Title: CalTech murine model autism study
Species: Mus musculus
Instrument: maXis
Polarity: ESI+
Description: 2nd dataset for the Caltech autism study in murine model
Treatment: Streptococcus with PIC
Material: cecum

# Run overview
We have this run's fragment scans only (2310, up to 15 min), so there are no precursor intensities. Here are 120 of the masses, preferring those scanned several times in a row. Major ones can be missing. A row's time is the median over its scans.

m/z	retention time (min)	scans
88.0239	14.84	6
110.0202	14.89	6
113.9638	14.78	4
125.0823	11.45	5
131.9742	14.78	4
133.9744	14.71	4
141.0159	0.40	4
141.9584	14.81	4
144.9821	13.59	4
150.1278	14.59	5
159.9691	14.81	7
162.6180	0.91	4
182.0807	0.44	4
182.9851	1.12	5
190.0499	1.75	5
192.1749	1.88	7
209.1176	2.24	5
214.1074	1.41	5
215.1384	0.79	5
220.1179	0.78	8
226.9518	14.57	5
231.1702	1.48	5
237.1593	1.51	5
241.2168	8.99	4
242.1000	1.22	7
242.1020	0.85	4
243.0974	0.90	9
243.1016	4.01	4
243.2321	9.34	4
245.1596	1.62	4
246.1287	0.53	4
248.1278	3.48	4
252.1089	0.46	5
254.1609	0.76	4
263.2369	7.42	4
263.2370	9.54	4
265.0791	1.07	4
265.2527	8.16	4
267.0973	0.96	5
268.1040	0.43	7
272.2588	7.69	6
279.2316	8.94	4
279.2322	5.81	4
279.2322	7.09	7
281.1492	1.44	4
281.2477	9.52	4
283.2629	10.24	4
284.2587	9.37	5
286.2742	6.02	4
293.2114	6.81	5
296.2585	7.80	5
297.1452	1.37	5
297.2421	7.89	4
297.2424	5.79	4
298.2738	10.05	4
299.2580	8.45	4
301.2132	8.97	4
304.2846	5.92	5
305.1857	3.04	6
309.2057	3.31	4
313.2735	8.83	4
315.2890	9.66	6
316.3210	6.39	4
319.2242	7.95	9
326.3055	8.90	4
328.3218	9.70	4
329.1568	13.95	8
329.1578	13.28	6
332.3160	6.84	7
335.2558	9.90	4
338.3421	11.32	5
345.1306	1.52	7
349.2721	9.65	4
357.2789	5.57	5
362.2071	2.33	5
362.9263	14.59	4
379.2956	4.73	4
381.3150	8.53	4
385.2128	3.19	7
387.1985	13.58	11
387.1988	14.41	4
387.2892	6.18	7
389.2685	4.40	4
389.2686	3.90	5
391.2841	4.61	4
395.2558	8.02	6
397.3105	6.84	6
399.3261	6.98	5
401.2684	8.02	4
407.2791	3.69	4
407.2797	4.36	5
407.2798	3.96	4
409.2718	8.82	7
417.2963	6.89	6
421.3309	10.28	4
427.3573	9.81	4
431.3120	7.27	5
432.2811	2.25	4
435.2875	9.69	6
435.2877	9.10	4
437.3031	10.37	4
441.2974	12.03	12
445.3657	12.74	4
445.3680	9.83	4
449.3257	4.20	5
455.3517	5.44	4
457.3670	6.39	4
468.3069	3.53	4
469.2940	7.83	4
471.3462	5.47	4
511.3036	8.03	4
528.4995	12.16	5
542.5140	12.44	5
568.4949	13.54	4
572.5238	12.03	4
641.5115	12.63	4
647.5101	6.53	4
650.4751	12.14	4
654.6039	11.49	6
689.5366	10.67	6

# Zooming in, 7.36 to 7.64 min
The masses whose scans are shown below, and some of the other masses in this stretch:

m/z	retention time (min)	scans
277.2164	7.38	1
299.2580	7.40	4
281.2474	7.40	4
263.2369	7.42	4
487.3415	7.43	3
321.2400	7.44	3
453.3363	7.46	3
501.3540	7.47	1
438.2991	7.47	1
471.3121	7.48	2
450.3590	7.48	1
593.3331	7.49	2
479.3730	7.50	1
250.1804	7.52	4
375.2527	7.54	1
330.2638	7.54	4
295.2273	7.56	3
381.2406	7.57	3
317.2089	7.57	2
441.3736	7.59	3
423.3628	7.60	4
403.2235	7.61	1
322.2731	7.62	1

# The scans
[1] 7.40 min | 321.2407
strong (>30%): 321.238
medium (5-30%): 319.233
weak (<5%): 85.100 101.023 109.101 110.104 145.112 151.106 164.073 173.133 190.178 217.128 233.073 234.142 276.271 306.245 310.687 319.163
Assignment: Ion formula C18H34NaO3+; adduct and structure open. This ion alone may not settle the call.

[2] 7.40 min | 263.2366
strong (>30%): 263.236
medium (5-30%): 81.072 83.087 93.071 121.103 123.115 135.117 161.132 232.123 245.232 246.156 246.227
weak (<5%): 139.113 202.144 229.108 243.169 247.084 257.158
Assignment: Ion formula C18H31O+; adduct and structure open.

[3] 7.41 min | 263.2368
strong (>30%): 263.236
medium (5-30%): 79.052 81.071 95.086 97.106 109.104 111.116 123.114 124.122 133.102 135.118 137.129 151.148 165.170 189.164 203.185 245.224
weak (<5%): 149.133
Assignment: Ion formula C18H31O+; adduct and structure open.

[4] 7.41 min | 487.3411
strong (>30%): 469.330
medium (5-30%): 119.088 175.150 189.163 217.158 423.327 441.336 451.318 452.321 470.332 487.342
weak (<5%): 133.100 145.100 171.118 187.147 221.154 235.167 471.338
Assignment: C30H47O5+; most likely C30H46O5 as [M+H]+. No structure assigned. (p = 0.84).
Annotated peaks: 171.118: C13H15+; 175.150: C13H19+; 187.147: C14H19+; 189.163: C14H21+; 217.158: C15H21O+; 221.154: C14H21O2+; 423.327: C29H43O2+ (loss of CH2O2 + H2O); 441.336: C29H45O3+ (loss of CH2O2); 451.318: C30H43O3+ (loss of 2 H2O); 469.330: C30H45O4+ (loss of H2O); 487.342: C30H47O5+ (precursor)

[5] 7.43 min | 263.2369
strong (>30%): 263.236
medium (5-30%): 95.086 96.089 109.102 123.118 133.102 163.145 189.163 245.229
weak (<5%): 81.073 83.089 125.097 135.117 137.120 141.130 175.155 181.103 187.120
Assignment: Ion formula C18H31O+; adduct and structure open.

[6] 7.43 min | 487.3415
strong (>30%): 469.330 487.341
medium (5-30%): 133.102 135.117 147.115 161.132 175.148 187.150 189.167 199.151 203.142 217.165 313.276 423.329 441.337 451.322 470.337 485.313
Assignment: C30H47O5+; most likely C30H46O5 as [M+H]+. No structure assigned. (p = 0.84).
Annotated peaks: 133.102: C10H13+; 135.117: C10H15+; 161.132: C12H17+; 175.148: C13H19+; 203.142: C14H19O+; 313.276: C19H37O3+ (loss of C11H10O2); 423.329: C29H43O2+ (loss of CH2O2 + H2O); 441.337: C29H45O3+ (loss of CH2O2); 451.322: C30H43O3+ (loss of 2 H2O); 469.330: C30H45O4+ (loss of H2O); 487.341: C30H47O5+ (precursor)

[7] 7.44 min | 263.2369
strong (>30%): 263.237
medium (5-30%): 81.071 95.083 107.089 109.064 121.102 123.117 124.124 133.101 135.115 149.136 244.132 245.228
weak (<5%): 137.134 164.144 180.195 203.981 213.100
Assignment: Ion formula C18H31O+; adduct and structure open.

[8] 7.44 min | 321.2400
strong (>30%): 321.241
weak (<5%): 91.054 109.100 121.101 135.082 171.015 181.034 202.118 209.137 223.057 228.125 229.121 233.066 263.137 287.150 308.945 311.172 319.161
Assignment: Ion formula C18H34NaO3+; adduct and structure open. This ion alone may not settle the call.

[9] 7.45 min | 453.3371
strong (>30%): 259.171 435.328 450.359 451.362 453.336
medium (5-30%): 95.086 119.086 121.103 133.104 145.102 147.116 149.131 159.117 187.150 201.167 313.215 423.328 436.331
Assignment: Best ion formula, uncertain: C30H45O3+. (p = 0.83).
Annotated peaks: 95.086: C7H11+; 119.086: C9H11+; 145.102: C11H13+; 147.116: C11H15+; 149.131: C11H17+; 159.117: C12H15+; 187.150: C14H19+; 259.171: C17H23O2+ (loss of C13H22O); 313.215: C21H29O2+ (loss of C9H16O); 423.328: C29H43O2+ (loss of CH2O); 435.328: C30H43O2+ (loss of H2O); 453.336: C30H45O3+ (precursor)

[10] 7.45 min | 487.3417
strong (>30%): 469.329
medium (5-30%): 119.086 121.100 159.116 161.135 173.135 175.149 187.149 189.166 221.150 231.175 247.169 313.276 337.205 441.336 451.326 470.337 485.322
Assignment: Ion formula C30H47O5+; adduct and structure open. (p = 1.00).
Annotated peaks: 119.086: C9H11+; 121.100: C9H13+; 159.116: C12H15+; 175.149: C13H19+; 187.149: C14H19+; 231.175: C16H23O+; 247.169: C16H23O2+; 313.276: C19H37O3+ (loss of C11H10O2); 441.336: C29H45O3+ (loss of CH2O2); 469.329: C30H45O4+ (loss of H2O)

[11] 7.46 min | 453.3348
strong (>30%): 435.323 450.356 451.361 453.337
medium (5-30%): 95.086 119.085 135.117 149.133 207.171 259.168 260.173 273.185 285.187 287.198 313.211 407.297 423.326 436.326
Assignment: Best ion formula, uncertain: C30H45O3+. (p = 0.83).
Annotated peaks: 95.086: C7H11+; 119.085: C9H11+; 135.117: C10H15+; 149.133: C11H17+; 259.168: C17H23O2+ (loss of C13H22O); 273.185: C18H25O2+ (loss of C12H20O); 285.187: C19H25O2+ (loss of C11H20O); 287.198: C19H27O2+ (loss of C11H18O); 407.297: C28H39O2+ (loss of C2H6O); 423.326: C29H43O2+ (loss of CH2O); 435.323: C30H43O2+ (loss of H2O); 453.337: C30H45O3+ (precursor)

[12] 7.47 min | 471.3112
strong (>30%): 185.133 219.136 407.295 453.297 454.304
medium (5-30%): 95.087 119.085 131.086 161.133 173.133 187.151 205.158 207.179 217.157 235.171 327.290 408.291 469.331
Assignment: Best ion formula, uncertain: C29H43O5+. (p = 0.84).
Annotated peaks: 95.087: C7H11+; 119.085: C9H11+; 131.086: C10H11+; 161.133: C12H17+; 173.133: C13H17+; 185.133: C14H17+; 205.158: C14H21O+; 217.157: C15H21O+; 235.171: C15H23O2+; 407.295: C28H39O2+ (loss of CH2O2 + H2O); 453.297: C29H41O4+ (loss of H2O)

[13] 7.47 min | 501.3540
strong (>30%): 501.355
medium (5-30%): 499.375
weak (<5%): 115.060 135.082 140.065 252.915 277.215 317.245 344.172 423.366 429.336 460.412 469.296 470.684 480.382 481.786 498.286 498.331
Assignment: Ion formula C29H50NaO5+; adduct and structure open. This ion alone may not settle the call.

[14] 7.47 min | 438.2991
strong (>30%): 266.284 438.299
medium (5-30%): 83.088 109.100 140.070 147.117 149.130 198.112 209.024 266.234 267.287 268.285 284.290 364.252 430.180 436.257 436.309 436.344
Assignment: Ion formula C21H45NO6P+; adduct and structure open. This scan alone may not settle the call.

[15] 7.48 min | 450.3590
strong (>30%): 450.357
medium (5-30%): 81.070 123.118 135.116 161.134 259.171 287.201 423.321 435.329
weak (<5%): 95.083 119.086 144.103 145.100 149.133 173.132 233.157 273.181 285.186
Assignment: Best ion formula, uncertain: C27H48NO4+. This scan alone may not settle the call.

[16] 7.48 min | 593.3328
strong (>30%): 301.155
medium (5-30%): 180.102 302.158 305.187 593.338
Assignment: Ion formula C33H45N4O6+; adduct and structure open. (p = 1.00). Likely class: Tetrapyrroles and derivatives.
Annotated peaks: 180.102: C10H14NO2+; 301.155: C17H21N2O3+; 305.187: C17H25N2O3+; 593.338: C33H45N4O6+ (precursor)

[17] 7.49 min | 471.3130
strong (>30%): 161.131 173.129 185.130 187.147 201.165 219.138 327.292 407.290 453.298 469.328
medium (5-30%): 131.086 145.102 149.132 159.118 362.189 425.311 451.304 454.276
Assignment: Best ion formula, uncertain: C29H43O5+. This scan alone may not settle the call.

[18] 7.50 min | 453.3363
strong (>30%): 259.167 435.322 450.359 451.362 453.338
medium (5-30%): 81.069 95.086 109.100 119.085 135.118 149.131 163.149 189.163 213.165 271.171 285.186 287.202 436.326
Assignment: Best ion formula, uncertain: C30H45O3+.

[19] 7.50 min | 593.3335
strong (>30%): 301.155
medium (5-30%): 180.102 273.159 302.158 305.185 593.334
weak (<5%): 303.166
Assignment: Ion formula C33H45N4O6+; adduct and structure open. (p = 1.00). Likely class: Tetrapyrroles and derivatives.
Annotated peaks: 180.102: C10H14NO2+; 273.159: C16H21N2O2+; 301.155: C17H21N2O3+; 303.166: C12H23N4O5+; 305.185: C17H25N2O3+; 593.334: C33H45N4O6+ (precursor)

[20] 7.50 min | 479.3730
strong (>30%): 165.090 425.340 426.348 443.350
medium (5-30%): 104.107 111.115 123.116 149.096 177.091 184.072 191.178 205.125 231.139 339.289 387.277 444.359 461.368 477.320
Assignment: C29H51O5+; most likely C29H50O5 as [M+H]+. No structure assigned. (p = 0.93). Likely class: Prenol lipids.
Structure candidates for C29H50O5 [M+H]+, most likely first: 0.29 Cc1c(C)c2c(c(C)c1O)CCC(C)(CCCC(C)CCCC(C)(O)CCC(O)C(C)(C)O)O2; 0.07 Cc1c(C)c2c(c(C)c1O)CCC(C)(CCCC(CO)CCCC(CO)CCCC(C)CO)O2; 0.06 CCC(O)C(O)CCC(C)(O)CCCC(C)CCCC1(C)CCc2c(C)c(O)c(C)c(C)c2O1; 0.58 none of these
Annotated peaks: 123.116: C9H15+; 149.096: C10H13O+; 165.090: C10H13O2+; 177.091: C11H13O2+; 231.139: C15H19O2+; 339.289: C21H39O3+ (loss of C8H12O2); 425.340: C29H45O2+ (loss of 3 H2O); 443.350: C29H47O3+ (loss of 2 H2O)

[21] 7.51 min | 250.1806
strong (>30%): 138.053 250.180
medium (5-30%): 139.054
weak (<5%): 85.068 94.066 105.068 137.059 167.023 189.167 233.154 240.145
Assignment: Ion formula C15H24NO2+; adduct and structure open.

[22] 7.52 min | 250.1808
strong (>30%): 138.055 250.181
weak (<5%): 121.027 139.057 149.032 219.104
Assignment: C15H24NO2+; most likely C15H23NO2 as [M+H]+. No structure assigned. (p = 0.83).
Structure candidates for C15H23NO2 [M+H]+, most likely first: 0.10 Octyl 4-aminobenzoate, CCCCCCCCOC(=O)c1ccc(N)cc1; 0.06 2-ethylhexyl 4-aminobenzoate, CCCCC(CC)COC(=O)c1ccc(N)cc1; 0.06 4-(octylamino)benzoic acid, CCCCCCCCNc1ccc(C(=O)O)cc1; 0.03 Benzoic acid, 3-amino-, octyl ester, CCCCCCCCOC(=O)c1cccc(N)c1; 0.75 none of these
Annotated peaks: 121.027: C7H5O2+ (loss of C8H19N); 138.055: C7H8NO2+ (loss of C8H16); 250.181: C15H24NO2+ (precursor)

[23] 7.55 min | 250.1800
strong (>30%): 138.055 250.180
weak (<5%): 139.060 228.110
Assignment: C15H24NO2+; most likely C15H23NO2 as [M+H]+. No structure assigned. This scan alone may not settle the call. (p = 0.77).
Structure candidates for C15H23NO2 [M+H]+, most likely first: 0.07 Octyl 4-aminobenzoate, CCCCCCCCOC(=O)c1ccc(N)cc1; 0.05 2-ethylhexyl 4-aminobenzoate, CCCCC(CC)COC(=O)c1ccc(N)cc1; 0.05 4-(octylamino)benzoic acid, CCCCCCCCNc1ccc(C(=O)O)cc1; 0.83 none of these
Annotated peaks: 138.055: C7H8NO2+ (loss of C8H16); 250.180: C15H24NO2+ (precursor)

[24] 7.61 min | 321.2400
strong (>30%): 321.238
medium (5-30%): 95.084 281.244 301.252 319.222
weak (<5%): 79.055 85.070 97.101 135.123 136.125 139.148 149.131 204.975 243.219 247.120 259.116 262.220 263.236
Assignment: Best ion formula, uncertain: C18H34NaO3+. This scan alone may not settle the call.

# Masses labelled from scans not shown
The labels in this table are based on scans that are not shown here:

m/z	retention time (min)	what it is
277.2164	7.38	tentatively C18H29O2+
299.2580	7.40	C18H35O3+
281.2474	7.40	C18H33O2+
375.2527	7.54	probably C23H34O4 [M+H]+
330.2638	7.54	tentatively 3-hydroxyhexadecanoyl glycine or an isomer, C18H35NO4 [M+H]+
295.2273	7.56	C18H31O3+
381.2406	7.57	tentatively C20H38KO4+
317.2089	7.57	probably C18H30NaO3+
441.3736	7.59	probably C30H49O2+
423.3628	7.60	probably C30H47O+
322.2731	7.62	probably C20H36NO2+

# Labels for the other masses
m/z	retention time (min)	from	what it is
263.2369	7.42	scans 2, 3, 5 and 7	probably C18H31O+
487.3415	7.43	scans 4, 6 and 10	probably C30H46O5 [M+H]+
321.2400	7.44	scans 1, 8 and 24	probably C18H34NaO3+
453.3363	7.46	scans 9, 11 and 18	tentatively C30H45O3+
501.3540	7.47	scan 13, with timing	probably [M+Na]+ of the molecule that gives 479.3730 (C29H50O5)
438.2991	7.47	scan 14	probably C21H45NO6P+
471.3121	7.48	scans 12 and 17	tentatively C29H43O5+
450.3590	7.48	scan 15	tentatively C27H48NO4+
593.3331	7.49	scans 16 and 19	C33H45N4O6+
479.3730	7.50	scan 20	probably C29H50O5 [M+H]+
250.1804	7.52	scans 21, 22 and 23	probably C15H23NO2 [M+H]+
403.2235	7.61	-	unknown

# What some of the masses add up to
- At 7.50 min, 2 masses probably come from one molecule, C29H50O5: 479.3730 [M+H]+ and 501.3540 [M+Na]+.